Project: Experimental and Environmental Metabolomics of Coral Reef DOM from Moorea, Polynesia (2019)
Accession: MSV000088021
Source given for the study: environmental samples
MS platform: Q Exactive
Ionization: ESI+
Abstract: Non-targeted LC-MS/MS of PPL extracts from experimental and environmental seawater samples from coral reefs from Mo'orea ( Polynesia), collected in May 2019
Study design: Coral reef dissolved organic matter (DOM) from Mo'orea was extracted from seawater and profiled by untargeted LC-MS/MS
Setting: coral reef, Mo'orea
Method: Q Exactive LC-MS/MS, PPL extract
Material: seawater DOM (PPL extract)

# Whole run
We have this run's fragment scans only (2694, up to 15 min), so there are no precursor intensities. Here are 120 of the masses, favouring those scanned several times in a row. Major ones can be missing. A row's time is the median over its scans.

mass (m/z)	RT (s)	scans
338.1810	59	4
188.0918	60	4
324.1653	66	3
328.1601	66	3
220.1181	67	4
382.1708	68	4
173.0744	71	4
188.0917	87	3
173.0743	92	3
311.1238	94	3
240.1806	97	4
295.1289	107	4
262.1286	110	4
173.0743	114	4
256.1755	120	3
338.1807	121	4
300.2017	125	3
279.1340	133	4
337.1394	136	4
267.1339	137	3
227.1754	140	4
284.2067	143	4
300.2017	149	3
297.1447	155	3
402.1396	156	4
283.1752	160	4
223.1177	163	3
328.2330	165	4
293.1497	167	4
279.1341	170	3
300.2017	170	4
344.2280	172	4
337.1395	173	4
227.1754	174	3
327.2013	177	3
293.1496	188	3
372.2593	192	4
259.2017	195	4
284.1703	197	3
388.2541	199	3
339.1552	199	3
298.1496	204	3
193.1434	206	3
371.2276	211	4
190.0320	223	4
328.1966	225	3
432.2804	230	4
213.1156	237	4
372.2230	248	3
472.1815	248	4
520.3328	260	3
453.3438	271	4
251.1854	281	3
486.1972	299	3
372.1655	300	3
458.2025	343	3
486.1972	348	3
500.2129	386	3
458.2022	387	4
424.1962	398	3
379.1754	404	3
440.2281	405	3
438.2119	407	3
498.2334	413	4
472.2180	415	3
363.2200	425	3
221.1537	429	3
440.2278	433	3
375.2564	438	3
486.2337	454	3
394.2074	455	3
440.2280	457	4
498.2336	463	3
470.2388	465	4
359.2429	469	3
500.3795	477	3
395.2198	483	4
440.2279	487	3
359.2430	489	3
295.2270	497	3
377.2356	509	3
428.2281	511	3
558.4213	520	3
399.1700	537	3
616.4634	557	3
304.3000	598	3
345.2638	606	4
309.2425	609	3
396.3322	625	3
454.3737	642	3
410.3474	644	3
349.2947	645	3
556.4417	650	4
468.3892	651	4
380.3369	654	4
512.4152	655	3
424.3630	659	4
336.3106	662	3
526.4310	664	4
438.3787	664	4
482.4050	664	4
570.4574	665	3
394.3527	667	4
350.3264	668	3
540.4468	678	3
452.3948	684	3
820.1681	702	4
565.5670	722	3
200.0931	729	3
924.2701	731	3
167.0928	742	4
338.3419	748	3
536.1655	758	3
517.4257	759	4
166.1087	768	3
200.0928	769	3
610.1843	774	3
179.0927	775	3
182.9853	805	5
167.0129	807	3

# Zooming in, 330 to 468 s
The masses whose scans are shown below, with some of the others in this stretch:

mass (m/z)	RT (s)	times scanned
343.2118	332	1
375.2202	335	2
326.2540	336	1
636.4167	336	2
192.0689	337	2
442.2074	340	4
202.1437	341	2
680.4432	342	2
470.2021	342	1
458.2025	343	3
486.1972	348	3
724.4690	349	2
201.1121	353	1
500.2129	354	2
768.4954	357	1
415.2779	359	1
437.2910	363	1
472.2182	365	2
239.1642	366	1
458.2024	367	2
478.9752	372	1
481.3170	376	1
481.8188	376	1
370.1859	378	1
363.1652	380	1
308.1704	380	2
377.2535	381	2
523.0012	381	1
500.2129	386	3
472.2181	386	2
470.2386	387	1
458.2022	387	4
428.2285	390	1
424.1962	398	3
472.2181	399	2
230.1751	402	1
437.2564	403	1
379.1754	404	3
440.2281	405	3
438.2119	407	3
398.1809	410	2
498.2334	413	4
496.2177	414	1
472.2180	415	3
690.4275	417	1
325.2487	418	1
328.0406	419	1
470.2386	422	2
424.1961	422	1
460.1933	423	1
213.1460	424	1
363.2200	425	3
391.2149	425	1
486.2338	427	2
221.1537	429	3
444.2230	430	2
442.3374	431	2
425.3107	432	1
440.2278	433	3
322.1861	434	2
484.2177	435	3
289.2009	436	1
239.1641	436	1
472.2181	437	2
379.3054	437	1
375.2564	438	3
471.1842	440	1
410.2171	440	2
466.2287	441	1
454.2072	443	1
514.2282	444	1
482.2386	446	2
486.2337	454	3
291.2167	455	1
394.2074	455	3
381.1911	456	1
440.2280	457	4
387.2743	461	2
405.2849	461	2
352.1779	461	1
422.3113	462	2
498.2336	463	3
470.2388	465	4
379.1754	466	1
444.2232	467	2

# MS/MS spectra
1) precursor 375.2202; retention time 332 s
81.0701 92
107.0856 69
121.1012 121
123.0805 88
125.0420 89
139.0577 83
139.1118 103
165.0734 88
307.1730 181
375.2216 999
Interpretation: Ranked ion formulas (unconfirmed): C19H35O5S+ 0.67. If right, neutral C19H34O5S, [M+H]+. Assuming C19H35O5S+: fragments: 307.1730 C18H27O2S+, 165.0734 C10H13S+, 139.1118 C9H15O+, 139.0577 C8H11S+, 125.0420 C7H9S+, 123.0805 C8H11O+, 121.1012 C9H13+, 107.0856 C8H11+, 81.0701 C6H9+. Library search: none.

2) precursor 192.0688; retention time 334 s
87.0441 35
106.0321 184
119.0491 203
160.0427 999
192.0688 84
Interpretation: Ion C7H14NO3S+, likely [M+H]+ of C7H13NO3S; structure open.
Assigned peaks: 192.0688: C7H14NO3S+ (precursor) | 160.0427: C6H10NO2S+ (CH4O lost) | 106.0321: C3H8NOS+ (C4H6O2 lost)

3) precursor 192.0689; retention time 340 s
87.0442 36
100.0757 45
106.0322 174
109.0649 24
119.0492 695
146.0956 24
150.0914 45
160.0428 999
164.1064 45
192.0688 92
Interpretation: Ion C7H14NO3S+, likely [M+H]+ of C7H13NO3S; structure open.
Assigned peaks: 192.0688: C7H14NO3S+ (precursor) | 160.0428: C6H10NO2S+ (CH4O lost) | 106.0322: C3H8NOS+ (C4H6O2 lost) | 100.0757: C5H10NO+ (C2H4O2S lost)

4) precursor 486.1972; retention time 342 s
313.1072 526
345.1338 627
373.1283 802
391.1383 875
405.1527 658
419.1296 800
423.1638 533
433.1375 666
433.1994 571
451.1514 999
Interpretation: Ion formula C22H32NO11+; adduct and structure open.
Assigned peaks: 423.1638: C21H27O9+ (CH5NO2 lost) | 391.1383: C20H23O8+ | 373.1283: C20H21O7+ | 345.1338: C19H21O6+

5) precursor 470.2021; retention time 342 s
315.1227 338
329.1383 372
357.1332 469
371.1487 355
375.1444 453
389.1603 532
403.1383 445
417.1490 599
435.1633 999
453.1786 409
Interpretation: Ion formula C22H32NO10+; adduct and structure open.
Assigned peaks: 403.1383: C21H23O8+ | 389.1603: C21H25O7+ | 375.1444: C20H23O7+ | 371.1487: C21H23O6+ | 357.1332: C20H21O6+ | 329.1383: C19H21O5+

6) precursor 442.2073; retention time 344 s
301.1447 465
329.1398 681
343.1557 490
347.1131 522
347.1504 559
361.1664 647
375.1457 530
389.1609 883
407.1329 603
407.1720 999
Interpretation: Ion C21H32NO9+, likely [M+NH4]+ of C21H28O9; structure open.
Assigned peaks: 389.1609: C21H25O7+ (2 H2O + NH3 lost) | 347.1504: C19H23O6+ | 347.1131: C18H19O7+ | 329.1398: C19H21O5+ | 301.1447: C18H21O4+

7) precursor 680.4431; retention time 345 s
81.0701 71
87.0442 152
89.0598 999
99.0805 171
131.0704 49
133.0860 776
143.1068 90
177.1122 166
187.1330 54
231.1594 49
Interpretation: Tentatively OCCOCCOCCOCCOCCOCCOCCCCOCCOCCOCCOCCOCCOCCOCCO or a related isomer (C30H62O15, [M+NH4]+). Likely class: Organooxygen compounds.
Assigned peaks: 231.1594: C12H23O4+ | 187.1330: C10H19O3+ | 177.1122: C8H17O4+ | 143.1068: C8H15O2+ | 133.0860: C6H13O3+ | 131.0704: C6H11O3+ | 99.0805: C6H11O+ | 89.0598: C4H9O2+ | 87.0442: C4H7O2+ | 81.0701: C6H9+

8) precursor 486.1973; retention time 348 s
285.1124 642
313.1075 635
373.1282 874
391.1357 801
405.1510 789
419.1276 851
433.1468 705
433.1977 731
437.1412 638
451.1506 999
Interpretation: Ion formula C22H32NO11+; adduct and structure open.

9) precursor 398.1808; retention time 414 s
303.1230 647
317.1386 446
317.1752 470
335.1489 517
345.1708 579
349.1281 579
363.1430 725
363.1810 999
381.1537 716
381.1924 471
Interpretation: Ion C19H28NO8+, likely [M+NH4]+ of C19H24O8; structure open.
Assigned peaks: 381.1537: C19H25O8+ (NH3 lost) | 363.1430: C19H23O7+ (H2O + NH3 lost) | 349.1281: C18H21O7+ | 335.1489: C18H23O6+ (CH5NO2 lost) | 317.1386: C18H21O5+ | 303.1230: C17H19O5+

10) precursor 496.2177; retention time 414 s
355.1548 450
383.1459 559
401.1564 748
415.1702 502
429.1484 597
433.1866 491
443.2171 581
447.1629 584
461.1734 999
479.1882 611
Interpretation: Ion formula C24H34NO10+; adduct and structure open.

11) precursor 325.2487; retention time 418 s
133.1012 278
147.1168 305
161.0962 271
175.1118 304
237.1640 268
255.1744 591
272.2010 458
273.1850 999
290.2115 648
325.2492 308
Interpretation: Ion C18H33N2O3+, likely [M+H]+ of C18H32N2O3; structure open. This scan alone may not settle the call.
Assigned peaks: 325.2492: C18H33N2O3+ (precursor) | 290.2115: C18H28NO2+ (H2O + NH3 lost) | 272.2010: C18H26NO+ (2 H2O + NH3 lost) | 175.1118: C12H15O+ | 161.0962: C11H13O+ | 147.1168: C11H15+ (C7H18N2O3 lost) | 133.1012: C10H13+ (C8H20N2O3 lost)

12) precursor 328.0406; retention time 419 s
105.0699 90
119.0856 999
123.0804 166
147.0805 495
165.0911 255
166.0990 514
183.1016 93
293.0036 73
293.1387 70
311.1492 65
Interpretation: By mass alone: 123.0804 C8H11O+, 119.0856 C9H11+, 105.0699 C8H9+. Ranked ion formulas (unconfirmed): C14H15ClNO4S+ 0.45. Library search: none.

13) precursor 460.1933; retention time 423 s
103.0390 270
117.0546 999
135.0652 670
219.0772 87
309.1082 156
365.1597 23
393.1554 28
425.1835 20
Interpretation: Best ion formula, uncertain: C19H30N3O10+.
Assigned peaks: 309.1082: C14H17N2O6+ (C5H13NO4 lost) | 219.0772: C11H11N2O3+ | 135.0652: C5H11O4+ | 117.0546: C5H9O3+ | 103.0390: C4H7O3+

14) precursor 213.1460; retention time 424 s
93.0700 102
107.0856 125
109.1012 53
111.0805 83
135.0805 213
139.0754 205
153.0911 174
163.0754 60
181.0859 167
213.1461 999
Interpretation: Best ion formula, uncertain: C10H22NaO3+. This ion alone may not settle the call.

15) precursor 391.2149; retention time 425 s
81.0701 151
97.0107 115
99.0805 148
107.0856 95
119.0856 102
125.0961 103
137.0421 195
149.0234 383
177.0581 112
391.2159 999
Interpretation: Ranked ion formulas (unconfirmed): C19H35O6S+ 0.61. If right, neutral C19H34O6S, [M+H]+. Assuming C19H35O6S+: peaks explained: 177.0581 C7H13O3S+, 149.0234 C8H5O3+, 137.0421 C8H9S+, 125.0961 C8H13O+, 119.0856 C9H11+, 107.0856 C8H11+, 99.0805 C6H11O+, 97.0107 C5H5S+, 81.0701 C6H9+. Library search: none.

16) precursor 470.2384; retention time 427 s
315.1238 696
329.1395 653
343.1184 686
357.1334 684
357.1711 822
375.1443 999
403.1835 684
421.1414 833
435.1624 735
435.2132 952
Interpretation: Ion formula C23H36NO9+; adduct and structure open.

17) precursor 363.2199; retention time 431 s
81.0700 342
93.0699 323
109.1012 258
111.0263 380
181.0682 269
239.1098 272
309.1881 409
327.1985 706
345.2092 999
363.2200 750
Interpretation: Neutral losses: H2O to 345.2092, 2 H2O to 327.1985, 3 H2O to 309.1881. By mass alone: 109.1012 C8H13+, 93.0699 C7H9+, 81.0700 C6H9+. Ranked ion formulas (unconfirmed): C18H35O5S+ 0.38. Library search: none.

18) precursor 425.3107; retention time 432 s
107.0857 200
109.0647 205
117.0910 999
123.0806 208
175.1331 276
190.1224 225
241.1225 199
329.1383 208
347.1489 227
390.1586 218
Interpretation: [M+H]+ of C21H44O8; best candidate, uncertain: PPG (7), CC(O)COC(C)COC(C)COC(C)COC(C)COC(C)COC(C)CO.
Assigned peaks: 175.1331: C9H19O3+ | 123.0806: C8H11O+ | 117.0910: C6H13O2+ | 109.0647: C7H9O+ | 107.0857: C8H11+
Ranked candidates for C21H44O8 [M+H]+: PPG (7), CC(O)COC(C)COC(C)COC(C)COC(C)COC(C)COC(C)CO, p=0.54 | CC(O)COCC(C)OCC(C)OCC(C)OCC(C)OCC(C)OCC(C)O, p=0.06 | none of these, p=0.40

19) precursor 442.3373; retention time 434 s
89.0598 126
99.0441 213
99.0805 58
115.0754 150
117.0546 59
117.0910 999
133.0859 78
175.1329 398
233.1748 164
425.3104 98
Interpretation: Appears at about the same time as scan 18, and the two masses fit one molecule, C21H44O8, as [M+H]+ there and [M+NH4]+ here. Tentatively PPG (7), CC(O)COC(C)COC(C)COC(C)COC(C)COC(C)COC(C)CO or a related isomer (C21H44O8, [M+NH4]+).
Assigned peaks: 425.3104: C21H45O8+ (NH3 lost) | 233.1748: C12H25O4+ | 175.1329: C9H19O3+ | 133.0859: C6H13O3+ | 117.0910: C6H13O2+ | 117.0546: C5H9O3+ | 115.0754: C6H11O2+ | 99.0805: C6H11O+ | 99.0441: C5H7O2+ | 89.0598: C4H9O2+
Ranked candidates for C21H44O8 [M+NH4]+: PPG (7), CC(O)COC(C)COC(C)COC(C)COC(C)COC(C)COC(C)CO, p=0.08 | OCCCOCCCOCCCOCCCOCCCOCCCOCCCO, p=0.03 | none of these, p=0.89

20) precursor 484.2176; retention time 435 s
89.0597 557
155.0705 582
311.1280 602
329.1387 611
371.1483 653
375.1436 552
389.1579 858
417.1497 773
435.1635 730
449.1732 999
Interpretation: Ion C23H34NO10+, likely [M+NH4]+ of C23H30O10; structure open.
Assigned peaks: 375.1436: C20H23O7+ | 371.1483: C21H23O6+ | 155.0705: C8H11O3+ | 89.0597: C4H9O2+

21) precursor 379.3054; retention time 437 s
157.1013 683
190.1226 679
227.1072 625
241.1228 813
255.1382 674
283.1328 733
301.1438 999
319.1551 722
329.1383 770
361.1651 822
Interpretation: Best ion formula, uncertain: C20H43O6+. The call may need more than this one scan. Some main peaks are unassigned, so the spectrum may be mixed.

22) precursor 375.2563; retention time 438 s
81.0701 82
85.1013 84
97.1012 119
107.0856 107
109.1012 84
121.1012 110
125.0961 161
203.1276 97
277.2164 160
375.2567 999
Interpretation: By mass alone: 125.0961 C8H13O+, 121.1012 C9H13+, 109.1012 C8H13+, 107.0856 C8H11+, 97.1012 C7H13+, 85.1013 C6H13+, 81.0701 C6H9+. Ranked ion formulas (unconfirmed): C20H39O4S+ 0.46. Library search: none.

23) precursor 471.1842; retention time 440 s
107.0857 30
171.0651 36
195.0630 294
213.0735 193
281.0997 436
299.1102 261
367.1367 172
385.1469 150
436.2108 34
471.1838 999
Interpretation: [M+Na]+ of C20H32O11, probably CC(O)CC(=O)OC(C)CC(=O)OC(C)CC(=O)OC(C)CC(=O)OC(C)CC(=O)O. Likely class: Carboxylic acids and derivatives.
Assigned peaks: 471.1838: C20H32NaO11+ (precursor) | 385.1469: C16H26NaO9+ (C4H6O2 lost) | 367.1367: C16H24NaO8+ (C4H8O3 lost) | 299.1102: C12H20NaO7+ (C8H12O4 lost) | 281.0997: C12H18NaO6+ (C8H14O5 lost) | 213.0735: C8H14NaO5+ | 195.0630: C8H12NaO4+ | 171.0651: C8H11O4+ | 107.0857: C8H11+
Ranked candidates for C20H32O11 [M+Na]+: CC(O)CC(=O)OC(C)CC(=O)OC(C)CC(=O)OC(C)CC(=O)OC(C)CC(=O)O, p=0.75 | none of these, p=0.25

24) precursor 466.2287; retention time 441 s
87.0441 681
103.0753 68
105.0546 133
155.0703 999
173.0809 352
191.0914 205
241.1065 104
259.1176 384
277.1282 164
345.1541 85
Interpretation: Comes out with scan 23, and together they fit one molecule, C20H32O11, as [M+Na]+ there and [M+NH4]+ here. [M+NH4]+ of C20H32O11, probably CC(O)CC(=O)OC(C)CC(=O)OC(C)CC(=O)OC(C)CC(=O)OC(C)CC(=O)O. Likely class: Carboxylic acids and derivatives.
Assigned peaks: 345.1541: C16H25O8+ (C4H11NO3 lost) | 277.1282: C12H21O7+ (C8H15NO4 lost) | 259.1176: C12H19O6+ | 241.1065: C12H17O5+ | 191.0914: C8H15O5+ | 173.0809: C8H13O4+ | 155.0703: C8H11O3+ | 105.0546: C4H9O3+ | 103.0753: C5H11O2+ | 87.0441: C4H7O2+
Ranked candidates for C20H32O11 [M+NH4]+: CC(O)CC(=O)OC(C)CC(=O)OC(C)CC(=O)OC(C)CC(=O)OC(C)CC(=O)O, p=0.73 | none of these, p=0.27

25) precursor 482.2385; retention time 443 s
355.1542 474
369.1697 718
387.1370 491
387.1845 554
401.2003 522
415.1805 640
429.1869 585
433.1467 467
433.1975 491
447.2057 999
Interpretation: Ion formula C24H36NO9+; adduct and structure open. This scan alone may not settle the call.

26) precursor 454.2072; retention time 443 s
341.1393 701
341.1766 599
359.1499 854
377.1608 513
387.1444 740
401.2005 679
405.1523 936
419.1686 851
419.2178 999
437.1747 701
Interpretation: Ion C22H32NO9+, likely [M+NH4]+ of C22H28O9; structure open.
Assigned peaks: 387.1444: C21H23O7+ | 377.1608: C20H25O7+ (C2H7NO2 lost) | 359.1499: C20H23O6+ | 341.1393: C20H21O5+

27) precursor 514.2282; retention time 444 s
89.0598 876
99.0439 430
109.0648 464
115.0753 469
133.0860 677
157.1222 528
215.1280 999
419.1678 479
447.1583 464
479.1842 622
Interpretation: Best ion formula, uncertain: C24H36NO11+.
Assigned peaks: 215.1280: C11H19O4+ | 157.1222: C9H17O2+ | 133.0860: C6H13O3+ | 115.0753: C6H11O2+ | 109.0648: C7H9O+ | 99.0439: C5H7O2+ | 89.0598: C4H9O2+

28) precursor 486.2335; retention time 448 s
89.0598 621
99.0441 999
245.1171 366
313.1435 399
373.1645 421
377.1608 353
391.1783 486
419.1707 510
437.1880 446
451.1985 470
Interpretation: Ion C23H36NO10+, likely [M+NH4]+ of C23H32O10; structure open.
Assigned peaks: 419.1707: C22H27O8+ | 377.1608: C20H25O7+ | 373.1645: C21H25O6+ | 245.1171: C15H17O3+ | 99.0441: C5H7O2+ | 89.0598: C4H9O2+

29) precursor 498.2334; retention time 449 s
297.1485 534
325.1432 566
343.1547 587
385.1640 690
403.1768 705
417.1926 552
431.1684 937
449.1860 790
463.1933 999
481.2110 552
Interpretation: Ion C24H36NO10+, likely [M+NH4]+ of C24H32O10; structure open.
Assigned peaks: 417.1926: C23H29O7+ | 403.1768: C22H27O7+ | 385.1640: C22H25O6+

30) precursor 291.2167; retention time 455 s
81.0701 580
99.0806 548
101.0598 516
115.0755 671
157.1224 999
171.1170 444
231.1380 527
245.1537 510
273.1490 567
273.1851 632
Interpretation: Best ion formula, uncertain: C15H31O5+. This scan alone may not settle the call.
Assigned peaks: 157.1224: C9H17O2+ (C6H14O3 lost) | 115.0755: C6H11O2+ (C9H20O3 lost) | 101.0598: C5H9O2+ (C10H22O3 lost) | 99.0806: C6H11O+ (C9H20O4 lost) | 81.0701: C6H9+

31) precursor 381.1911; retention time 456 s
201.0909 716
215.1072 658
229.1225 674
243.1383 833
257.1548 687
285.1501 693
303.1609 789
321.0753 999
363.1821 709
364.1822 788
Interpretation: Ion C20H29O7+, likely [M+H]+ of C20H28O7; structure open.
Assigned peaks: 257.1548: C17H21O2+ (C3H8O5 lost) | 243.1383: C16H19O2+ (C4H10O5 lost) | 229.1225: C15H17O2+ (C5H12O5 lost) | 215.1072: C14H15O2+ (C6H14O5 lost) | 201.0909: C13H13O2+ (C7H16O5 lost)

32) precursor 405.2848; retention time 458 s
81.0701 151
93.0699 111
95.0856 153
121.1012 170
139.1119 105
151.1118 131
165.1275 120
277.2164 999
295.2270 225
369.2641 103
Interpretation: Tentatively the lipid MG 18:1;O3 (C21H40O7, [M+H]+).
Assigned peaks: 369.2641: C21H37O5+ (2 H2O lost) | 295.2270: C18H31O3+ | 277.2164: C18H29O2+ | 165.1275: C11H17O+ | 151.1118: C10H15O+ | 139.1119: C9H15O+ | 121.1012: C9H13+ | 95.0856: C7H11+ | 93.0699: C7H9+ | 81.0701: C6H9+

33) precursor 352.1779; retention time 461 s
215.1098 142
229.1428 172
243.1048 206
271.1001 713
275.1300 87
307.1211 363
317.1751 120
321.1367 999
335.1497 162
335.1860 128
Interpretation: Neutral losses: CH5N to 321.1367, C2H7N to 307.1211. Ranked ion formulas (unconfirmed): C18H27ClN3O2+ 0.25; C15H30NO6S+ 0.15. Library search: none.

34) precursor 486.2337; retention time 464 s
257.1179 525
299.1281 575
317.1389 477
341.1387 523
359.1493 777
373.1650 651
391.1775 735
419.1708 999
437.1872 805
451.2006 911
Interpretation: Ion C23H36NO10+, likely [M+NH4]+ of C23H32O10; structure open.
Assigned peaks: 419.1708: C22H27O8+ | 373.1650: C21H25O6+ | 359.1493: C20H23O6+ | 341.1387: C20H21O5+ | 257.1179: C16H17O3+

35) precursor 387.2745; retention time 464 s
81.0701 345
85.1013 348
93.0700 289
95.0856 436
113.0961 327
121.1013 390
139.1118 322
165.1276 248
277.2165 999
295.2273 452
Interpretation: Appears at about the same time as scan 32, and together they fit one molecule, C21H40O7, as [M+H]+ there and [M+H-H2O]+ here. That would make the ion C21H39O6+.
Assigned peaks: 295.2273: C18H31O3+ (C3H8O3 lost) | 277.2165: C18H29O2+ | 165.1276: C11H17O+ | 139.1118: C9H15O+ | 121.1013: C9H13+ | 113.0961: C7H13O+ | 95.0856: C7H11+ | 93.0700: C7H9+ | 85.1013: C6H13+ | 81.0701: C6H9+

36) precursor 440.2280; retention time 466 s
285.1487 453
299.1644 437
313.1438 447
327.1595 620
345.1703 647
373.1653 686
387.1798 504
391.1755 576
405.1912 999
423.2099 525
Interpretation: Ion formula C22H34NO8+; adduct and structure open.
Assigned peaks: 405.1912: C22H29O7+ (H2O + NH3 lost) | 391.1755: C21H27O7+ | 387.1798: C22H27O6+ (2 H2O + NH3 lost) | 373.1653: C21H25O6+ | 345.1703: C20H25O5+ | 327.1595: C20H23O4+ | 313.1438: C19H21O4+ | 299.1644: C19H23O3+

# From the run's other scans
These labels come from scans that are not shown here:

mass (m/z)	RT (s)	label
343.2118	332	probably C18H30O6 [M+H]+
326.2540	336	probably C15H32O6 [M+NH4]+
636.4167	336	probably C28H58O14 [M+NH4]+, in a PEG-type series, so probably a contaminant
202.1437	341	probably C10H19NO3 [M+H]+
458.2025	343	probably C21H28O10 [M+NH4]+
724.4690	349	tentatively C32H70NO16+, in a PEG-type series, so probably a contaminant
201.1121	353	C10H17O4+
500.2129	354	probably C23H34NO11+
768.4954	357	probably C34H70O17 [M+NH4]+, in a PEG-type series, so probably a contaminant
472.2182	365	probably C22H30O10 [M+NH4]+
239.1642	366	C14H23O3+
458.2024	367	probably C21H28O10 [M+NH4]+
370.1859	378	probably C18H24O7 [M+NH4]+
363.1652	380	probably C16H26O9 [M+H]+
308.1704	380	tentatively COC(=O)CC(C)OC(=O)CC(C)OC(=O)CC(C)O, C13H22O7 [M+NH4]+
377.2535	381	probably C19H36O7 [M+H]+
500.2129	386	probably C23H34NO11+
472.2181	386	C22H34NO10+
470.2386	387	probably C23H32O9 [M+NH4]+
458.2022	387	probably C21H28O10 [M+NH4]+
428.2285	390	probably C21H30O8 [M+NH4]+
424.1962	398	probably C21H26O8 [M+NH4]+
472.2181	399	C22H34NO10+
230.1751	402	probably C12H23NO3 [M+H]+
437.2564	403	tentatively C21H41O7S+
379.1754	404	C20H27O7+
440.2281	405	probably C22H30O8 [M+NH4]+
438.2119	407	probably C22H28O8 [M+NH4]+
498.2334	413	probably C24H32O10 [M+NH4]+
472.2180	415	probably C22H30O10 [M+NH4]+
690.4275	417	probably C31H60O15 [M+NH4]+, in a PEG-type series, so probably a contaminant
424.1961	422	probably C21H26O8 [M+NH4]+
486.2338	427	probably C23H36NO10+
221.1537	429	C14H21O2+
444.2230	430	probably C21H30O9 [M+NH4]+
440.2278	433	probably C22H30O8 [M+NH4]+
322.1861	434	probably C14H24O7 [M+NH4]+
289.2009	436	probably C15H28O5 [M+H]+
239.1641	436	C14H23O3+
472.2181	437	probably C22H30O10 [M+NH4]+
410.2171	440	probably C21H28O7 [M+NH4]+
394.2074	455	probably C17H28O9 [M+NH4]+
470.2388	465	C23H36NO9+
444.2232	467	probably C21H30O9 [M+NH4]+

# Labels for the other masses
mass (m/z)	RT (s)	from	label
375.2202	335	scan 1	unlabelled
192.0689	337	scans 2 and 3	probably C7H13NO3S [M+H]+
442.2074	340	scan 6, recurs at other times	probably C21H28O9 [M+NH4]+ (perhaps background, or a peak's tail)
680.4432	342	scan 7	tentatively OCCOCCOCCOCCOCCOCCOCCCCOCCOCCOCCOCCOCCOCCOCCO or an isomer, C30H62O15 [M+NH4]+, usually a lab contaminant
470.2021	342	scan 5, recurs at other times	C22H32NO10+ (perhaps background, or a peak's tail)
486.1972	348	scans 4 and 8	C22H32NO11+
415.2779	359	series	probably a PEG-type polymer or detergent, in a series with steps of C2H4O
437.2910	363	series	probably a PEG-type polymer or detergent, in a series with steps of C2H4O
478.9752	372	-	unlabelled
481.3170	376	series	probably a PEG-type polymer or detergent, in a series with steps of C2H4O
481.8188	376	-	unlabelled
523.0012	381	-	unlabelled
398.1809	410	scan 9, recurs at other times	probably C19H24O8 [M+NH4]+ (perhaps background, or a peak's tail)
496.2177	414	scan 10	probably C24H34NO10+
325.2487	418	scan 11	probably C18H32N2O3 [M+H]+
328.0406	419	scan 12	unlabelled
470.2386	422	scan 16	probably C23H36NO9+
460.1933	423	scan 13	tentatively C19H30N3O10+
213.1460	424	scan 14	tentatively C10H22NaO3+
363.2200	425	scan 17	unlabelled
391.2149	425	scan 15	unlabelled
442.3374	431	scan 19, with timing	probably [M+NH4]+ of the molecule that gives 425.3107 (tentatively PPG (7)), usually a lab contaminant
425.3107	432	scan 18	tentatively PPG (7), C21H44O8 [M+H]+, usually a lab contaminant
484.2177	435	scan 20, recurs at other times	probably C23H30O10 [M+NH4]+ (perhaps background, or a peak's tail)
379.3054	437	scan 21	tentatively C20H43O6+ (the spectrum may be mixed)
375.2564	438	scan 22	unlabelled
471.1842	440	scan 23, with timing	probably [M+Na]+ of the molecule that gives 466.2287 (C20H32O11)
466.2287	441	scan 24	likely CC(O)CC(=O)OC(C)CC(=O)OC(C)CC(=O)OC(C)CC(=O)OC(C)CC(=O)O, C20H32O11 [M+NH4]+
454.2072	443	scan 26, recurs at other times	probably C22H28O9 [M+NH4]+ (perhaps background, or a peak's tail)
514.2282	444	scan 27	tentatively C24H36NO11+
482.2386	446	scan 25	probably C24H36NO9+
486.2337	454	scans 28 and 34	probably C23H32O10 [M+NH4]+
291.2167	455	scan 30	tentatively C15H31O5+
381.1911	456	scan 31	probably C20H28O7 [M+H]+
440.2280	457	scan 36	C22H34NO8+
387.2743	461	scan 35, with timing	probably [M+H-H2O]+ of the molecule that gives 405.2849 (tentatively MG 18:1;O3)
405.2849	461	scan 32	tentatively MG 18:1;O3, C21H40O7 [M+H]+
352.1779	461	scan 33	unlabelled
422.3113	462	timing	probably [M+NH4]+ of the molecule that gives 405.2849 (tentatively MG 18:1;O3)
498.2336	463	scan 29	probably C24H32O10 [M+NH4]+
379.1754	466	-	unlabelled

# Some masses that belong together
- At 432 s, 2 masses probably come from one molecule, tentatively PPG (7) (C21H44O8), usually a lab contaminant: 425.3107 [M+H]+ and 442.3374 [M+NH4]+.
- At 441 s, 2 masses probably come from one molecule, likely CC(O)CC(=O)OC(C)CC(=O)OC(C)CC(=O)OC(C)CC(=O)OC(C)CC(=O)O (C20H32O11): 466.2287 [M+NH4]+ and 471.1842 [M+Na]+.
- At 461 s, 3 masses probably come from one molecule, tentatively MG 18:1;O3 (C21H40O7): 405.2849 [M+H]+, 422.3113 [M+NH4]+ and 387.2743 [M+H-H2O]+.